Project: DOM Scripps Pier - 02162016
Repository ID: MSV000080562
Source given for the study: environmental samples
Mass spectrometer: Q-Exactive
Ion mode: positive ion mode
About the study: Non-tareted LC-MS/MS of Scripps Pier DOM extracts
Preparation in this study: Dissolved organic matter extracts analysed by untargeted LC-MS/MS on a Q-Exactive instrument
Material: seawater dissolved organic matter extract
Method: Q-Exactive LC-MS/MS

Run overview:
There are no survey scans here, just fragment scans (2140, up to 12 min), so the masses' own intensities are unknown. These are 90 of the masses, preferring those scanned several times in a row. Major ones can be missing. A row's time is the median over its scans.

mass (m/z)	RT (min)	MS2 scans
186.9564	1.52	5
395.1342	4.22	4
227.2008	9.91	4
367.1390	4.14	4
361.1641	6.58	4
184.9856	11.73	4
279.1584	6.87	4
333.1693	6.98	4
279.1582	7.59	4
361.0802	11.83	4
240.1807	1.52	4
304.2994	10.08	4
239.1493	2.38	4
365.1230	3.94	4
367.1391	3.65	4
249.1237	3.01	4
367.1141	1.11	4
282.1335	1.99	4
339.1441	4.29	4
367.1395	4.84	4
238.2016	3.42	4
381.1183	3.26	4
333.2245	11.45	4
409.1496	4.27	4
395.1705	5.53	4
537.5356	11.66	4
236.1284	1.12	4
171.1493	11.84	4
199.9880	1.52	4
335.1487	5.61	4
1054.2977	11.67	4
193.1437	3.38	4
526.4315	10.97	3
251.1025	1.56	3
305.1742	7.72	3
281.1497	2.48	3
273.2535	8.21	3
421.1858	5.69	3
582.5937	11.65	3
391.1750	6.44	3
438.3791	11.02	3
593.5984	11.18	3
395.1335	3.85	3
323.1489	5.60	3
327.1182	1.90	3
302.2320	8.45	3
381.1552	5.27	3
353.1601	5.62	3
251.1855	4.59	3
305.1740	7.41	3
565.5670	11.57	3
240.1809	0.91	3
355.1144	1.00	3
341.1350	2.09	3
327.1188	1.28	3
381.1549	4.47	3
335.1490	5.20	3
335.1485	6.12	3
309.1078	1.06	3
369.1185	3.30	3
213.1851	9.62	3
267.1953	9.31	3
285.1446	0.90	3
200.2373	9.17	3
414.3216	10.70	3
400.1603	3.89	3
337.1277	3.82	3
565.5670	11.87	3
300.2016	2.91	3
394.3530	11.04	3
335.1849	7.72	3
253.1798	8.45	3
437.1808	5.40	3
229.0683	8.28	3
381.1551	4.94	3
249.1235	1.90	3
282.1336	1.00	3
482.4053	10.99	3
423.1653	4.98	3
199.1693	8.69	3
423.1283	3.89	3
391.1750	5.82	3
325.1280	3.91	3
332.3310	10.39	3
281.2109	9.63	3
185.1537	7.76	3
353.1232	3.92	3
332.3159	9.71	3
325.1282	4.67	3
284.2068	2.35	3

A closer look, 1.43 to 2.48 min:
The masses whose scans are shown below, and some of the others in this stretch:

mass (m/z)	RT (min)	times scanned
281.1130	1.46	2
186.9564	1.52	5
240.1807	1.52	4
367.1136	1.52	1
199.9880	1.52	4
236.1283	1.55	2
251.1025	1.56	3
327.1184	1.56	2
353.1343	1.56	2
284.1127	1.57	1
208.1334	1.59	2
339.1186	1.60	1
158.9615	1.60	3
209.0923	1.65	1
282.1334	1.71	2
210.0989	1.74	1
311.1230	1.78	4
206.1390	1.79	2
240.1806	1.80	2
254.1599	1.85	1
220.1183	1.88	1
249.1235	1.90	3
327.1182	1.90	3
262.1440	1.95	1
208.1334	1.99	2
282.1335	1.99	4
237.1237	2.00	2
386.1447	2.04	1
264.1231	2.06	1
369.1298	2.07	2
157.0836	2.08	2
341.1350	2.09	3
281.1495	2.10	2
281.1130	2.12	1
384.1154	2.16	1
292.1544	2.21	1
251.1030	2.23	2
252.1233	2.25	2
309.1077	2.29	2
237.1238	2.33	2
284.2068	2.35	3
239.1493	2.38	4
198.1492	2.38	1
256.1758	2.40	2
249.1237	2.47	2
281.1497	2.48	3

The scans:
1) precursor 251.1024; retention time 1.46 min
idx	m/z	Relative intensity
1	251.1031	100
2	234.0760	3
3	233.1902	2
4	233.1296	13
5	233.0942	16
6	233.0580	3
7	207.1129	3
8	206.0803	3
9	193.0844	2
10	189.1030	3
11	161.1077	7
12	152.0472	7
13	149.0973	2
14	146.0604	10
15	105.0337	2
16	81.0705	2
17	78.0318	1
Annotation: Composition C12H15N2O4+; not identified further.

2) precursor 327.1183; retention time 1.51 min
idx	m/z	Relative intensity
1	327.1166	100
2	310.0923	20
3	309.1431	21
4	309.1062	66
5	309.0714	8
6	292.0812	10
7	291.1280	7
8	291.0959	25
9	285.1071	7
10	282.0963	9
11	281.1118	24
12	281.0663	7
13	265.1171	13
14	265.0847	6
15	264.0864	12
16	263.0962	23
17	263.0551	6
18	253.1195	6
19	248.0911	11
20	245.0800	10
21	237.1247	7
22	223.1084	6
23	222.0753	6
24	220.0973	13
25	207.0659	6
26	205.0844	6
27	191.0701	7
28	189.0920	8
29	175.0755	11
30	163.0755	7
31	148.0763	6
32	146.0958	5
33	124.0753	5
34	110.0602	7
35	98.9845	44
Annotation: Losses from the precursor: NH3 to 310.0923, H2O + NH3 to 292.0812, CH3NO to 282.0963. Small ions: 110.0602 C6H8NO+. Formula: undetermined. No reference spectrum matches.

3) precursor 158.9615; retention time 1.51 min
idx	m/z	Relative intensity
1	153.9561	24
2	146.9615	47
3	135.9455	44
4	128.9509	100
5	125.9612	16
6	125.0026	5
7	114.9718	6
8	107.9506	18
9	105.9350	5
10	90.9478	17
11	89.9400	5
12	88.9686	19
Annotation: Reads as salt cluster ion. Confidence 0.80.

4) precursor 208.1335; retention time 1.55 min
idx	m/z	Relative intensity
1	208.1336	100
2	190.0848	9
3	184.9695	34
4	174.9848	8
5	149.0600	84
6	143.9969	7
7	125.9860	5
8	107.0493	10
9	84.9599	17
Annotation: Composition C12H18NO2+; not identified further. This scan alone may not settle the call. Confidence 0.98.
Assigned peaks: m/z 107.0493 C7H7O+ | m/z 149.0600 C9H9O2+ (loss of C3H9N) | m/z 208.1336 C12H18NO2+ precursor

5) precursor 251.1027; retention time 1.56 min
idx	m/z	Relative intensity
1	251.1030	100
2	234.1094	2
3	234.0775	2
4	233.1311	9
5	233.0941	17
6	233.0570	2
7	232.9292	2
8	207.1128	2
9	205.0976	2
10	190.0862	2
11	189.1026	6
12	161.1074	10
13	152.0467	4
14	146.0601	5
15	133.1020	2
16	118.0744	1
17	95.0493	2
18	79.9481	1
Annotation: Composition C12H15N2O4+; not identified further. Confidence 0.99.
Assigned peaks: m/z 95.0493 C6H7O+ | m/z 133.1020 C10H13+ | m/z 146.0601 C9H8NO+ | m/z 152.0467 C8H8O3+• | m/z 161.1074 C10H13N2+ (loss of C2H2O4) | m/z 189.1026 C11H13N2O+ (loss of CH2O3) | m/z 190.0862 C11H12NO2+ (loss of CH3NO2) | m/z 205.0976 C11H13N2O2+ (loss of CH2O2) | m/z 207.1128 C11H15N2O2+ (loss of CO2) | m/z 234.0775 C12H12NO4+ (loss of NH3) | m/z 251.1030 C12H15N2O4+ precursor

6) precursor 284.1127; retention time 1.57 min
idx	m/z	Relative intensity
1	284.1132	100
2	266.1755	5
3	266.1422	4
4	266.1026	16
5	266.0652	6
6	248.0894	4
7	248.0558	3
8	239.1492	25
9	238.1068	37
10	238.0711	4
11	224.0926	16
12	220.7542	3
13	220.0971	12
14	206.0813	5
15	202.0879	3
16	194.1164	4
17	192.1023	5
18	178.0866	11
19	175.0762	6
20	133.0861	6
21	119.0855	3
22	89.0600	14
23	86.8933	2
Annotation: C13H18NO6+; most likely C13H17NO6 as [M+H]+. No structure assigned. Confidence 0.90.
Assigned peaks: m/z 89.0600 C4H9O2+ | m/z 119.0855 C9H11+ | m/z 133.0861 C6H13O3+ | m/z 175.0762 C11H11O2+ | m/z 178.0866 C10H12NO2+ | m/z 192.1023 C11H14NO2+ (loss of C2H4O4) | m/z 206.0813 C11H12NO3+ (loss of C2H6O3) | m/z 220.0971 C12H14NO3+ (loss of CH2O2 + H2O) | m/z 224.0926 C11H14NO4+ (loss of C2H4O2) | m/z 238.0711 C11H12NO5+ (loss of C2H6O) | m/z 238.1068 C12H16NO4+ (loss of CH2O2) | m/z 266.1026 C13H16NO5+ (loss of H2O) | m/z 284.1132 C13H18NO6+ precursor

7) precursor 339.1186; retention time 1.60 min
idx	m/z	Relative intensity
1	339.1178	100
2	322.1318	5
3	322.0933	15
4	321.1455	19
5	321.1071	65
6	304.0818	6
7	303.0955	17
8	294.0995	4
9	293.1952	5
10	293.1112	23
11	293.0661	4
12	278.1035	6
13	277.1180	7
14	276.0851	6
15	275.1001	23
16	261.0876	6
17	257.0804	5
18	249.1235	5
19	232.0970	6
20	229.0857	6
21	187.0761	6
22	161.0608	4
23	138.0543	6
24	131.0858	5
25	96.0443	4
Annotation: C15H19N2O7+; most likely C15H18N2O7 as [M+H]+. No structure assigned. Confidence 0.86.
Assigned peaks: m/z 96.0443 C5H6NO+ | m/z 131.0858 C10H11+ | m/z 138.0543 C7H8NO2+ | m/z 161.0608 C10H9O2+ | m/z 187.0761 C12H11O2+ | m/z 229.0857 C14H13O3+ | m/z 232.0970 C13H14NO3+ | m/z 249.1235 C13H17N2O3+ (loss of C2H2O4) | m/z 261.0876 C13H13N2O4+ (loss of C2H6O3) | m/z 275.1001 C11H17NO7+• | m/z 277.1180 C14H17N2O4+ (loss of CH2O3) | m/z 278.1035 C14H16NO5+ (loss of CH3NO2) | m/z 293.0661 C14H13O7+ (loss of CH6N2) | m/z 304.0818 C15H14NO6+ (loss of H2O + NH3) | m/z 321.1071 C15H17N2O6+ (loss of H2O) | m/z 322.0933 C15H16NO7+ (loss of NH3) | m/z 339.1178 C15H19N2O7+ precursor

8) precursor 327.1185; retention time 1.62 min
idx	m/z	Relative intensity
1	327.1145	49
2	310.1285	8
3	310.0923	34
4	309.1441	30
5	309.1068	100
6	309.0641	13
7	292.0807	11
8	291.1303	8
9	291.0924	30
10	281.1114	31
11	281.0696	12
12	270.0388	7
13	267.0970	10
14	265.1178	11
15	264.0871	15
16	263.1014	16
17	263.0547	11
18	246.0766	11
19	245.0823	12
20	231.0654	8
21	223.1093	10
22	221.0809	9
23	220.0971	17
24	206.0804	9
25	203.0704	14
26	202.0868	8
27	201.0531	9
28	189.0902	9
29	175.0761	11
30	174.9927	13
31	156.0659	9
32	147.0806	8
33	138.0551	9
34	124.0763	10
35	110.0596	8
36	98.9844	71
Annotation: Composition C14H19N2O7+; not identified further.

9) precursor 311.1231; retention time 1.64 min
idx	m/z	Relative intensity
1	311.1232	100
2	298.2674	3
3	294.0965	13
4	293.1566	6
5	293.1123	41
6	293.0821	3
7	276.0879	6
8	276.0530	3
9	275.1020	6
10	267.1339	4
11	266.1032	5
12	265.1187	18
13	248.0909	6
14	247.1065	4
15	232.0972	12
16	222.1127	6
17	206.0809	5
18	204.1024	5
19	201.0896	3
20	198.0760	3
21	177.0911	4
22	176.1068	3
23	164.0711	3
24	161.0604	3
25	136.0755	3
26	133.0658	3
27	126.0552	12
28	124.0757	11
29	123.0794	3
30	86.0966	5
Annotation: C14H19N2O6+; most likely C14H18N2O6 as [M+H]+. No structure assigned. Confidence 0.73. Class: Carboxylic acids and derivatives.
Assigned peaks: m/z 86.0966 C5H12N+ | m/z 124.0757 C7H10NO+ | m/z 126.0552 C6H8NO2+ | m/z 133.0658 C9H9O+ | m/z 136.0755 C8H10NO+ | m/z 161.0604 C10H9O2+ | m/z 164.0711 C9H10NO2+ | m/z 176.1068 C11H14NO+ | m/z 177.0911 C11H13O2+ | m/z 198.0760 C9H12NO4+ | m/z 204.1024 C12H14NO2+ | m/z 206.0809 C11H12NO3+ | m/z 222.1127 C12H16NO3+ (loss of C2H3NO3) | m/z 232.0972 C13H14NO3+ (loss of CH5NO3) | m/z 248.0909 C13H14NO4+ (loss of CH5NO2) | m/z 265.1187 C13H17N2O4+ (loss of CH2O2) | m/z 266.1032 C13H16NO5+ (loss of CH3NO) | m/z 267.1339 C13H19N2O4+ (loss of CO2) | m/z 275.1020 C14H15N2O4+ (loss of 2 H2O) | m/z 276.0879 C14H14NO5+ (loss of H2O + NH3) | m/z 293.1123 C14H17N2O5+ (loss of H2O) | m/z 294.0965 C14H16NO6+ (loss of NH3) | m/z 311.1232 C14H19N2O6+ precursor

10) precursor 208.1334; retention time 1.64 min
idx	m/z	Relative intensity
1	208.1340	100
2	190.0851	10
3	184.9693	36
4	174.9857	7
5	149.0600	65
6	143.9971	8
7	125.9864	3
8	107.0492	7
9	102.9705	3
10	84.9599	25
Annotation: Composition C12H18NO2+; not identified further. This scan alone may not settle the call.

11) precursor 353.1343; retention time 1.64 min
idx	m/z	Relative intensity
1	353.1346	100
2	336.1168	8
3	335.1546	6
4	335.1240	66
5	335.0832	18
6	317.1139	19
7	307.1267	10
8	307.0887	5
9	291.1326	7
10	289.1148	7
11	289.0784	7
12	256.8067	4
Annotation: Tentative composition C16H21N2O7+. Confidence 0.75.
Assigned peaks: m/z 289.1148 C12H19NO7+• | m/z 317.1139 C16H17N2O5+ (loss of 2 H2O) | m/z 335.1240 C16H19N2O6+ (loss of H2O) | m/z 353.1346 C16H21N2O7+ precursor

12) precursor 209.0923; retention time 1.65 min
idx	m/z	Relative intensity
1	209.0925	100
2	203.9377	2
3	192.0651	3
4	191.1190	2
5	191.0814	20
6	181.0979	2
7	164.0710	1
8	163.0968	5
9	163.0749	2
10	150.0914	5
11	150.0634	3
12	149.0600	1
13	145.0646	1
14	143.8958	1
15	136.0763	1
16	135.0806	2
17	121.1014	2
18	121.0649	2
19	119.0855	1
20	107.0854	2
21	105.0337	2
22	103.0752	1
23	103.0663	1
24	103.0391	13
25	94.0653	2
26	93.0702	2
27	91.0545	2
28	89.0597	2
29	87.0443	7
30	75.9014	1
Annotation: [M+H]+ of C10H12N2O3; probably Kynurenine, Nc1ccccc1C(=O)CC(N)C(=O)O or a near isomer. Confidence 0.70.
Assigned peaks: m/z 87.0443 C4H7O2+ | m/z 89.0597 C4H9O2+ | m/z 91.0545 C7H7+ | m/z 93.0702 C7H9+ | m/z 94.0653 C6H8N+ | m/z 103.0391 C4H7O3+ | m/z 105.0337 C7H5O+ | m/z 107.0854 C8H11+ | m/z 119.0855 C9H11+ (loss of CH2N2O3) | m/z 121.0649 C8H9O+ (loss of C2H4N2O2) | m/z 121.1014 C9H13+ (loss of CN2O3) | m/z 135.0806 C9H11O+ (loss of CH2N2O2) | m/z 136.0763 C8H10NO+ (loss of C2H3NO2) | m/z 149.0600 C9H9O2+ (loss of CH4N2O) | m/z 150.0914 C9H12NO+ (loss of CHNO2) | m/z 164.0710 C9H10NO2+ (loss of CH3NO) | m/z 181.0979 C9H13N2O2+ (loss of CO) | m/z 191.0814 C10H11N2O2+ (loss of H2O) | m/z 192.0651 C10H10NO3+ (loss of NH3) | m/z 209.0925 C10H13N2O3+ precursor
Candidates for C10H12N2O3 [M+H]+, with the chance of each: Kynurenine, Nc1ccccc1C(=O)CC(N)C(=O)O 47% | not listed 53%

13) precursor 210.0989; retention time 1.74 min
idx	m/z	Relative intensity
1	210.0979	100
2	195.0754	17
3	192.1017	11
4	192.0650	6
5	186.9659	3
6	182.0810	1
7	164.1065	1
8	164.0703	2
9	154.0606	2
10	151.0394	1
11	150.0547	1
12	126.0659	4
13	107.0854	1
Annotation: C8H12N5O2+; most likely C8H11N5O2 as [M+H]+. No structure assigned. Confidence 0.94. Class: Imidazopyrimidines.
Assigned peaks: m/z 126.0659 C5H8N3O+ (loss of C3H4N2O) | m/z 154.0606 C6H8N3O2+ (loss of C2H4N2) | m/z 164.0703 C7H8N4O+• | m/z 192.0650 C8H8N4O2+• | m/z 195.0754 C7H9N5O2+• | m/z 210.0979 C8H12N5O2+ precursor
Candidates for C8H11N5O2 [M+H]+, with the chance of each: 8-hydroxy-6-imino-1,3,9-trimethylpurin-2-one, Cn1c(=N)c2nc(O)n(C)c2n(C)c1=O 8% | 2-amino-6-methoxy-7,9-dimethylpurin-8-one, COc1nc(N)nc2c1n(C)c(=O)n2C 6% | 8-Aminocaffeine, Cn1c(=O)c2c(nc(N)n2C)n(C)c1=O 4% | Cn1c(=O)c2c(nc(O)n2C)n(C)c1=N (in silico) 3% | not listed 79%

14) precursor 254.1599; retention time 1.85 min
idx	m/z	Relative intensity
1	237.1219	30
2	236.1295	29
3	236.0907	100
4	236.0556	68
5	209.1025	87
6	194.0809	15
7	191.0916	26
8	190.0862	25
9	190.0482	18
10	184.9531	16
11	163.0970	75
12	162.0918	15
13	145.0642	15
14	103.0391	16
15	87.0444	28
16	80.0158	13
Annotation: Tentative composition C10H24NO6+. This spectrum alone may not be enough to confirm it.

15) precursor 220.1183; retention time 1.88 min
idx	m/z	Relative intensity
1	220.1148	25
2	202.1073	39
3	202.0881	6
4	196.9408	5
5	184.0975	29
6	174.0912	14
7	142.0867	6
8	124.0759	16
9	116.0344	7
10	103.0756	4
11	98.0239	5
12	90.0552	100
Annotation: Putatively pantothenic acid (C9H17NO5, [M+H]+): CC(C)(CO)C(O)C(=O)NCCC(=O)O. Belongs to Organic oxygen compounds / Organooxygen compounds.
Assigned peaks: m/z 90.0552 C3H8NO2+ | m/z 98.0239 C4H4NO2+ | m/z 103.0756 C5H11O2+ (piece *C(O)C(C)(C)CO) | m/z 116.0344 C4H6NO3+ (piece *C(=O)NCCC(=O)O) | m/z 124.0759 C7H10NO+ | m/z 184.0975 C9H14NO3+ (loss of 2 H2O) | m/z 202.1073 C9H16NO4+ (loss of H2O)

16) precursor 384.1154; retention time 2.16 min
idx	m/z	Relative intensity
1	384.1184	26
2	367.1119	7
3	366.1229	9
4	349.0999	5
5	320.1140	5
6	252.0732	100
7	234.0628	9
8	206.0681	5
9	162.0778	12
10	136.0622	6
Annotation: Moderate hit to S-N6-succinyladenosine, O=C(O)CC(Nc1ncnc2c1ncn2C1OC(CO)C(O)C1O)C(=O)O; C14H17N5O8 as [M+H]+. The formula is firmer than the structure. Belongs to Nucleosides, nucleotides, and analogues / Purine nucleosides.
Assigned peaks: m/z 136.0622 C5H6N5+ | m/z 162.0778 C7H8N5+ | m/z 206.0681 C8H8N5O2+ | m/z 234.0628 C9H8N5O3+ | m/z 252.0732 C9H10N5O4+ | m/z 384.1184 C14H18N5O8+ precursor

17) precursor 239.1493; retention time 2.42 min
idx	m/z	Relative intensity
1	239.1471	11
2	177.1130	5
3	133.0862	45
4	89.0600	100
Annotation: Composition C10H23O6+; not identified further. Confidence 1.00. Class: Organooxygen compounds. Possibly formed in the source.
Assigned peaks: m/z 89.0600 C4H9O2+ | m/z 133.0862 C6H13O3+ | m/z 177.1130 C8H17O4+ (loss of C2H6O2) | m/z 239.1471 C10H23O6+ precursor

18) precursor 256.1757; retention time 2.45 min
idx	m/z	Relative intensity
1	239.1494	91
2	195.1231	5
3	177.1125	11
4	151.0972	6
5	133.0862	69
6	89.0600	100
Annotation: Best structure, with high confidence: pentaethylene glycol, OCCOCCOCCOCCOCCO (C10H22O6, [M+NH4]+). Confidence 0.91. Class: Organooxygen compounds.
Assigned peaks: m/z 89.0600 C4H9O2+ (piece *CCOCCO) | m/z 133.0862 C6H13O3+ (piece *CCOCCOCCO) | m/z 151.0972 C6H15O4+ (piece *OCCOCCOCCO) | m/z 177.1125 C8H17O4+ (piece *CCOCCOCCOCCO) | m/z 195.1231 C8H19O5+ (piece *OCCOCCOCCOCCO) | m/z 239.1494 C10H23O6+ (loss of NH3)
Candidates for C10H22O6 [M+NH4]+, with the chance of each: pentaethylene glycol, OCCOCCOCCOCCOCCO 91% | not listed 9%

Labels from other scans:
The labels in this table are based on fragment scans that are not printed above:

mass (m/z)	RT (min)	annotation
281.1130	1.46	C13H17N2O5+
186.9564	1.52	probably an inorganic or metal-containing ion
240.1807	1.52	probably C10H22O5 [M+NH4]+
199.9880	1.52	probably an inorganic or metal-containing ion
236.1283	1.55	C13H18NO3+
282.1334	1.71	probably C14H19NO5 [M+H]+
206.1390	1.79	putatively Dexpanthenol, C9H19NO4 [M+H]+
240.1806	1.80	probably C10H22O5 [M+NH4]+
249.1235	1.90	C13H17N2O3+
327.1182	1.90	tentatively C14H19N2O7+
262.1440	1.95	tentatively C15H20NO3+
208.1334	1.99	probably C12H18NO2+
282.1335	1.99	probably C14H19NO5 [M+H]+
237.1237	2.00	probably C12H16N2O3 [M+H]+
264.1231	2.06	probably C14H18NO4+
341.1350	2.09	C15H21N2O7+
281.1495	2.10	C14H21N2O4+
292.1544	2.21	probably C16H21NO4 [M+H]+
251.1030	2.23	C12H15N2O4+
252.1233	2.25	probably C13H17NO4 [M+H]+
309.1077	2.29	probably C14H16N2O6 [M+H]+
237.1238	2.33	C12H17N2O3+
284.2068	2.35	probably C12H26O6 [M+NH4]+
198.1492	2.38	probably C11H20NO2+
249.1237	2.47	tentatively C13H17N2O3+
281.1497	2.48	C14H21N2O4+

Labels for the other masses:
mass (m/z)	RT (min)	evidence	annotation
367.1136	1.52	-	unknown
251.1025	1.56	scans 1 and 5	probably C12H15N2O4+
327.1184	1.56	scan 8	probably C14H19N2O7+
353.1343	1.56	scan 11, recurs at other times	tentatively C16H21N2O7+ (perhaps background, or a peak's tail)
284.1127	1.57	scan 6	probably C13H17NO6 [M+H]+
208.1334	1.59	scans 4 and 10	probably C12H18NO2+
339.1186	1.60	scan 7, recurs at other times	probably C15H18N2O7 [M+H]+ (perhaps background, or a peak's tail)
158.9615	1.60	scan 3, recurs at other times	probably a salt cluster ion (perhaps background, or a peak's tail)
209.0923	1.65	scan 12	likely Kynurenine or an isomer, C10H12N2O3 [M+H]+
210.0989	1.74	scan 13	probably C8H11N5O2 [M+H]+
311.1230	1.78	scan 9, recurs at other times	probably C14H18N2O6 [M+H]+ (perhaps background, or a peak's tail)
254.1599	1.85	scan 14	tentatively C10H24NO6+
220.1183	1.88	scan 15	putatively pantothenic acid, C9H17NO5 [M+H]+
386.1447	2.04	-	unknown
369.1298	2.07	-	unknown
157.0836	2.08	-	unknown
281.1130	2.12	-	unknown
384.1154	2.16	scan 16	tentatively S-N6-succinyladenosine or an isomer, C14H17N5O8 [M+H]+
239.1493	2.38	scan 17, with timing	probably [M+H]+ of the molecule that gives 256.1758 (pentaethylene glycol), usually a lab contaminant
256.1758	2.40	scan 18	pentaethylene glycol, C10H22O6 [M+NH4]+, usually a lab contaminant

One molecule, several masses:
- At 2.40 min, 2 masses probably come from one molecule, pentaethylene glycol (C10H22O6), usually a lab contaminant: 256.1758 [M+NH4]+ and 239.1493 [M+H]+.